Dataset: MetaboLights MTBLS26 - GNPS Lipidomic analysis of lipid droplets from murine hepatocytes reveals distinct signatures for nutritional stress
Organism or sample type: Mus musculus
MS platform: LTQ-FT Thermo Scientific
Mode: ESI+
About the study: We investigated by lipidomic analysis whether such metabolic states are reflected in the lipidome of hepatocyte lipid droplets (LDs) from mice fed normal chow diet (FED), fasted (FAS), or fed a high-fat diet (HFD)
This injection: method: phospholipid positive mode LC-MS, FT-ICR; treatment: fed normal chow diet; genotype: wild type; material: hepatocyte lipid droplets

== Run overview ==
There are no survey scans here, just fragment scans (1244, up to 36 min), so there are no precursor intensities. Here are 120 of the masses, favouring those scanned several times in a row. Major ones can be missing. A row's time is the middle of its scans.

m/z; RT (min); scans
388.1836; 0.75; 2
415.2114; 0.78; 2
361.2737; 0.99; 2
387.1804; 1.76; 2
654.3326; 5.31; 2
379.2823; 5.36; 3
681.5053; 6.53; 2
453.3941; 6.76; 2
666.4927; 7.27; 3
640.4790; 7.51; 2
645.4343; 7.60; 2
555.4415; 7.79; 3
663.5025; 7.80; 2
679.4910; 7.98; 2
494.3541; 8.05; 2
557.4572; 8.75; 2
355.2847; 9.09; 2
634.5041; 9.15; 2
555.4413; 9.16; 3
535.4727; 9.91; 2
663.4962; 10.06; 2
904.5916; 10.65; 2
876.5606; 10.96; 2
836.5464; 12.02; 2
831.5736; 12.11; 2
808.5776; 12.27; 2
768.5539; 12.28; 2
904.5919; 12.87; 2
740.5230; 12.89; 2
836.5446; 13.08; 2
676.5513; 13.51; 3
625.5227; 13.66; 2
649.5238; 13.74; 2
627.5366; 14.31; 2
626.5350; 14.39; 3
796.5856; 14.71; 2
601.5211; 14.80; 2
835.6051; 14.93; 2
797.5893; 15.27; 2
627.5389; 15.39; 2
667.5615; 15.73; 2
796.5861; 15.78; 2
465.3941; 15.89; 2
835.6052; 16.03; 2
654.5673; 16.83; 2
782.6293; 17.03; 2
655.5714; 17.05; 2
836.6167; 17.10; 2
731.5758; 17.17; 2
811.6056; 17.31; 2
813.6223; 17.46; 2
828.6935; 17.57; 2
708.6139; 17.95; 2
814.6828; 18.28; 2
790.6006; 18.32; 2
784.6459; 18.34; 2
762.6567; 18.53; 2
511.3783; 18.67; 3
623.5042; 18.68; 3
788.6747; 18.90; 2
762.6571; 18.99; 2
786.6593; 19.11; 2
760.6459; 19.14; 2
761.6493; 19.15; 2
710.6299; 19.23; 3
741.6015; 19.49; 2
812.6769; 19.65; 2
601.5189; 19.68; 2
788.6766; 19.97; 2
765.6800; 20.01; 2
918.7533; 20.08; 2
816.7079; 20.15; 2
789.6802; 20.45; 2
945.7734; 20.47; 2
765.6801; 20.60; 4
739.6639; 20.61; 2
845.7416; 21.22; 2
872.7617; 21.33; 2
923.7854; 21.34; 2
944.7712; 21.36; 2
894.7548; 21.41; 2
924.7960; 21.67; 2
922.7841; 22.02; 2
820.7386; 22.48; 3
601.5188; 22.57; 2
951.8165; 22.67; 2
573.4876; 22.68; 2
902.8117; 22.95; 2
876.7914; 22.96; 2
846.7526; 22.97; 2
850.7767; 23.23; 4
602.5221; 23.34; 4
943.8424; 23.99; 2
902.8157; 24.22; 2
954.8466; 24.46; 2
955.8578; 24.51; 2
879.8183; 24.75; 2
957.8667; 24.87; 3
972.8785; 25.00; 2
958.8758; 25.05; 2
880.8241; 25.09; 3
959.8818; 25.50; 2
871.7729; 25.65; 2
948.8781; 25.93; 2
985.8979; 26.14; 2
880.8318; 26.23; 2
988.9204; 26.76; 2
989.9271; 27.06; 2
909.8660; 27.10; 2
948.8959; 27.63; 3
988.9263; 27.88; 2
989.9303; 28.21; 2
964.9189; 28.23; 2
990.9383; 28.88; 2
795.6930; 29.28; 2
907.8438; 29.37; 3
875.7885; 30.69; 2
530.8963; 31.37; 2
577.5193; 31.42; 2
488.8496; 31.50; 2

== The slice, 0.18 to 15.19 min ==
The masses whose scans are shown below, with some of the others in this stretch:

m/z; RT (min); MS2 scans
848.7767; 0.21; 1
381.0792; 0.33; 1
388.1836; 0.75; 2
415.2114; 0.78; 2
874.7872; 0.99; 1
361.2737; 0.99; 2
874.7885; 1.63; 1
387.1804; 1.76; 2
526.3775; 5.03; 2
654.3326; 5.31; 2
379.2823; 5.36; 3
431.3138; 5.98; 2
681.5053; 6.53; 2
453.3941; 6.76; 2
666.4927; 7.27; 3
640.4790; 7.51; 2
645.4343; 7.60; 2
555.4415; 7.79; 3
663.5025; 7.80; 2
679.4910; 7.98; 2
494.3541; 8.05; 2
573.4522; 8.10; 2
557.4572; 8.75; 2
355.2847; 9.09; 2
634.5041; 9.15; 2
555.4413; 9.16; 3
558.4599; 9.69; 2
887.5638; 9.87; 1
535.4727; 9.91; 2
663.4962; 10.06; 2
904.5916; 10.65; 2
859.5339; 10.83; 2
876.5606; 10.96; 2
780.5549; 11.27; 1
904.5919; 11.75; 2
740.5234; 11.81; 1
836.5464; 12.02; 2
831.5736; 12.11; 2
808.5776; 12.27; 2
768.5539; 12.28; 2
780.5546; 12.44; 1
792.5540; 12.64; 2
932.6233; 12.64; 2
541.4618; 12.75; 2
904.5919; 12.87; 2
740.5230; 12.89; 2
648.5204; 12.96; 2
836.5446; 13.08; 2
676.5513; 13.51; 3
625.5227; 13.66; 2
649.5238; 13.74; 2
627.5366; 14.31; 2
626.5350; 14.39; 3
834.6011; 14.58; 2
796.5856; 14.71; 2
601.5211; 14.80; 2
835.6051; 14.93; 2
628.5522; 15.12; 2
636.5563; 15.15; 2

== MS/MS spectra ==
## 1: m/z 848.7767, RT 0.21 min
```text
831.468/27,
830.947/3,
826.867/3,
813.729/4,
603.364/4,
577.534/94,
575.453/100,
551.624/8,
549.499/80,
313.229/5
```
Best ion formula, uncertain: C53H102NO6+. This scan alone may not settle the call. Some main peaks are unassigned, so the spectrum may be mixed.

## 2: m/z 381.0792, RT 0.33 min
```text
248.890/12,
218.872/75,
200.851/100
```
Likely inorganic or metal-containing ion.

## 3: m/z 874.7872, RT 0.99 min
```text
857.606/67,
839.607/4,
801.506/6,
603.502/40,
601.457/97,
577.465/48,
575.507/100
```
Best ion formula, uncertain: C55H104NO6+.
Peaks:
  575.507 C37H67O4+
  603.502 C38H67O5+

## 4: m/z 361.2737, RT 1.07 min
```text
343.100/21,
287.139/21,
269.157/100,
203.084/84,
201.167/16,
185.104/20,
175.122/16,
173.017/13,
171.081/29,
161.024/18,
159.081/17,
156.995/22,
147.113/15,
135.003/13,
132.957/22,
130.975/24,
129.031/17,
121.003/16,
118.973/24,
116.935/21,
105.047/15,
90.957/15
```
Best ion formula, uncertain: C23H37O3+. This scan alone may not settle the call. Some main peaks are unassigned, so the spectrum may be mixed.

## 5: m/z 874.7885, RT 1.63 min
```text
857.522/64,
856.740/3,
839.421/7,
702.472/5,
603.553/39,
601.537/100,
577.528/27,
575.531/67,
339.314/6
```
Best ion formula, uncertain: C55H104NO6+.
Peaks:
  601.537 C36H73O6+
  603.553 C36H75O6+

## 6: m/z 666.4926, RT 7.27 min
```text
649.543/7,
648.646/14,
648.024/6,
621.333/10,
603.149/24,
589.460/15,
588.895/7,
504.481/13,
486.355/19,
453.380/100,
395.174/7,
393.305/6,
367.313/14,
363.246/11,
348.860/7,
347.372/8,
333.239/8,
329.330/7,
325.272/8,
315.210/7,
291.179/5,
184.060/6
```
Best ion formula, uncertain: C38H68NO8+.
Peaks:
  184.060 C8H10NO4+
  291.179 C14H27O6+
  315.210 C24H27+
  325.272 C20H37O3+
  333.239 C21H33O3+
  504.481 C33H62NO2+

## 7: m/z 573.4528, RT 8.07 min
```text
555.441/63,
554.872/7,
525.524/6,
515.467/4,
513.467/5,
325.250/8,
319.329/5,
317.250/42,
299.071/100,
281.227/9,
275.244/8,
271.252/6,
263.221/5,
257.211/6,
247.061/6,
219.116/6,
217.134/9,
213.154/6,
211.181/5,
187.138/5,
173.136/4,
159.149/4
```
Best ion formula, uncertain: C36H61O5+.
Peaks:
  219.116 C17H15+
  257.211 C15H29O3+
  263.221 C14H31O4+
  281.227 C21H29+
  317.250 C21H33O2+
  325.250 C23H33O+
  555.441 C36H59O4+

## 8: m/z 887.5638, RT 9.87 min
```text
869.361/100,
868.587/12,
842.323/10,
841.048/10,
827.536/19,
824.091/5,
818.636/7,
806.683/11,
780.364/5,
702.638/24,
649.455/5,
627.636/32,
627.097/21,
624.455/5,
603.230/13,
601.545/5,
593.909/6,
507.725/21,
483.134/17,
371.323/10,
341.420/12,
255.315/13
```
Best ion formula, uncertain: C47H84O13P+. This scan alone may not settle the call. Some main peaks are unassigned, so the spectrum may be mixed.

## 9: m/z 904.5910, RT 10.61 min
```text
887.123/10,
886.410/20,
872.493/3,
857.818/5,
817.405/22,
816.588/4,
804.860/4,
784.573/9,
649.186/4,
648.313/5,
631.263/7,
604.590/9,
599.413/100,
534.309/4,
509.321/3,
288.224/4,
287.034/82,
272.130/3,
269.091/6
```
Tentatively the lipid PI 38:4 (C47H83O13P, [M+NH4]+). This scan alone may not settle the call.
Peaks:
  599.413 C33H59O9+
  648.313 C30H51NO12P+

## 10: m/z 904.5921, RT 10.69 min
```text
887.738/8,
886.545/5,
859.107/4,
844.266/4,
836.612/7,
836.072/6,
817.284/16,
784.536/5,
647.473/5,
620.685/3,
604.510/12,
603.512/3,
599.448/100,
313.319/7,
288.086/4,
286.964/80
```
Best ion formula, uncertain: C47H87NO13P+. This scan alone may not settle the call.
Peaks:
  647.473 C35H67O10+

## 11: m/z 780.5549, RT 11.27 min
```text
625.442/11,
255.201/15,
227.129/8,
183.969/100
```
Best ion formula, uncertain: C44H79NO8P+. This scan alone may not settle the call. Some main peaks are unassigned, so the spectrum may be mixed.

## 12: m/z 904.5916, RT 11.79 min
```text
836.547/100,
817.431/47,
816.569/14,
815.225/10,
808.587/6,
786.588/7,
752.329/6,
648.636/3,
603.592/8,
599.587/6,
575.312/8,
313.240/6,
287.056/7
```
Best ion formula, uncertain: C47H87NO13P+.
Peaks:
  287.056 C15H11O6+
  603.592 C44H75+

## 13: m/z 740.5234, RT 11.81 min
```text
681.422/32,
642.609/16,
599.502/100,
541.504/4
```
Best ion formula, uncertain: C41H75NO8P+.
Peaks:
  599.502 C39H67O4+

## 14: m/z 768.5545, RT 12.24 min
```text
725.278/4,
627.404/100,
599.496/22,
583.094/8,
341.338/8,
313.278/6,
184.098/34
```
Best ion formula, uncertain: C43H79NO8P+.
Peaks:
  184.098 C9H14NO3+
  627.404 C34H60O8P+

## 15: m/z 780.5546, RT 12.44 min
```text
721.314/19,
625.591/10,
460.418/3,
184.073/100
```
Likely formula C44H78NO8P ([M+H]+, ion C44H79NO8P+).
Peaks:
  184.073 C5H15NO4P+
  625.591 C43H77O2+

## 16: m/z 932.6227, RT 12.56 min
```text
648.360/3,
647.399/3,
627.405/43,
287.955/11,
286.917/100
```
Best ion formula, uncertain: C49H91NO13P+. Some main peaks are unassigned, so the spectrum may be mixed.

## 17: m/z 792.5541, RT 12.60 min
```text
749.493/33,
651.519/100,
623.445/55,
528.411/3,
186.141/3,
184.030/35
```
Best ion formula, uncertain: C45H79NO8P+. This scan alone may not settle the call.
Peaks:
  623.445 C36H64O6P+

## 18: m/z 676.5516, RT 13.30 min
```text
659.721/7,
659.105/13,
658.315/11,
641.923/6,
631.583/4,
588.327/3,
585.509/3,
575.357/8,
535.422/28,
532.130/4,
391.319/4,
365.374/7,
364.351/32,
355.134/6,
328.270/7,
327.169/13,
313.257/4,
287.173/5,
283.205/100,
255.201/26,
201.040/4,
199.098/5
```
Best ion formula, uncertain: C41H74NO6+.
Peaks:
  199.098 C10H15O4+
  201.040 C8H9O6+
  283.205 C20H27O+
  365.374 C25H49O+

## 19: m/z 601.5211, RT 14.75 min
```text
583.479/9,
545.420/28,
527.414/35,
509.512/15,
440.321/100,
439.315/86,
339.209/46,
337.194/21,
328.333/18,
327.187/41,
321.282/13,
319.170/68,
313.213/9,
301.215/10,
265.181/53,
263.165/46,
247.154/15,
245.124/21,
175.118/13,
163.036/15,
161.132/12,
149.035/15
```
Best ion formula, uncertain: C39H69O4+. Some main peaks are unassigned, so the spectrum may be mixed.

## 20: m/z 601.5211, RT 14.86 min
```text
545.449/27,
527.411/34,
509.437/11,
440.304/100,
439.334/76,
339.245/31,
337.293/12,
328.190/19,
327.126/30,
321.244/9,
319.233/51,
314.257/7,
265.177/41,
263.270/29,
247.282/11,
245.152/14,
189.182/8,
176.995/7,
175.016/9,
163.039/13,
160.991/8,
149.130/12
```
Best ion formula, uncertain: C39H69O4+. Some main peaks are unassigned, so the spectrum may be mixed.

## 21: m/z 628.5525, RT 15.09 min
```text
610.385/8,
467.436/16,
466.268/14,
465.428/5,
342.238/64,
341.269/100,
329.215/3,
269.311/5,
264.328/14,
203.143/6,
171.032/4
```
Best ion formula, uncertain: C37H74NO6+.
Peaks:
  203.143 C14H19O+
  341.269 C20H37O4+
  465.428 C30H57O3+

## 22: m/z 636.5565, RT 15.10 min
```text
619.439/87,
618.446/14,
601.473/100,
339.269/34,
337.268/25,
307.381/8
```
Best ion formula, uncertain: C39H74NO5+. Some main peaks are unassigned, so the spectrum may be mixed.

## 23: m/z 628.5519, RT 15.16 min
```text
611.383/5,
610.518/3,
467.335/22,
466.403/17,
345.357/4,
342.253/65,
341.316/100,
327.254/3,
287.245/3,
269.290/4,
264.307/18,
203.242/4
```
Best ion formula, uncertain: C37H74NO6+. Some main peaks are unassigned, so the spectrum may be mixed.

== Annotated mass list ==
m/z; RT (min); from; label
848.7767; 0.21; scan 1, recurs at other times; tentatively C53H102NO6+ (the spectrum may be mixed) (perhaps background, or a peak's tail)
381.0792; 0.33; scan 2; probably an inorganic or metal-containing ion
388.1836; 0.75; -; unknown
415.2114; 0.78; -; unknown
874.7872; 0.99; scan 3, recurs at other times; tentatively C55H104NO6+ (perhaps background, or a peak's tail)
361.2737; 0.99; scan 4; tentatively C23H37O3+ (the spectrum may be mixed)
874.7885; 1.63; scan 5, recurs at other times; tentatively C55H104NO6+ (perhaps background, or a peak's tail)
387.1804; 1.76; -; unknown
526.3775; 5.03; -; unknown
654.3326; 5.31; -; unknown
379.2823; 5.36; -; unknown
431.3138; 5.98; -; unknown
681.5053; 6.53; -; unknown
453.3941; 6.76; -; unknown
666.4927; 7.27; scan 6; tentatively C38H68NO8+
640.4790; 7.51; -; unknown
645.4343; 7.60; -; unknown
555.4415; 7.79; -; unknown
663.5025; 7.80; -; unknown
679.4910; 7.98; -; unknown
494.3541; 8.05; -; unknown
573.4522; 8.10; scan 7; tentatively C36H61O5+
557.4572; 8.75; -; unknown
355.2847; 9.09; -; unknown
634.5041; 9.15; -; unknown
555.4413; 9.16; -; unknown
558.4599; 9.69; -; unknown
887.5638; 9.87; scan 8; tentatively C47H84O13P+ (the spectrum may be mixed)
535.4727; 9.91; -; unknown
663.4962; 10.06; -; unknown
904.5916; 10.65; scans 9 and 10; tentatively PI 38:4, C47H83O13P [M+NH4]+
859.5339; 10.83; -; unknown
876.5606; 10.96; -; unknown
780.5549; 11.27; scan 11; tentatively C44H79NO8P+ (the spectrum may be mixed)
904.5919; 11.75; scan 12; tentatively C47H87NO13P+
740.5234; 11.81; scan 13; tentatively C41H75NO8P+
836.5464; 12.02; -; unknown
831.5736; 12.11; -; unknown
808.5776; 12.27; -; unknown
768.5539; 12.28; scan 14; tentatively C43H79NO8P+
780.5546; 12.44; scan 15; probably C44H78NO8P [M+H]+
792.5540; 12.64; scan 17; tentatively C45H79NO8P+
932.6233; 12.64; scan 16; tentatively C49H91NO13P+ (the spectrum may be mixed)
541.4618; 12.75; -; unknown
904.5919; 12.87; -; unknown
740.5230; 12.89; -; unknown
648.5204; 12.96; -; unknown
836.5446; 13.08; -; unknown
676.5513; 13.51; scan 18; tentatively C41H74NO6+
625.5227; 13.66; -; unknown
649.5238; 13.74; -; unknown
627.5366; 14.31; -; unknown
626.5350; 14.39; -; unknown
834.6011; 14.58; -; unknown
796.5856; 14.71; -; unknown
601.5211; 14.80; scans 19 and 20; tentatively C39H69O4+ (the spectrum may be mixed)
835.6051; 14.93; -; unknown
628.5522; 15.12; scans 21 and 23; tentatively C37H74NO6+
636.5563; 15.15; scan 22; tentatively C39H74NO5+ (the spectrum may be mixed)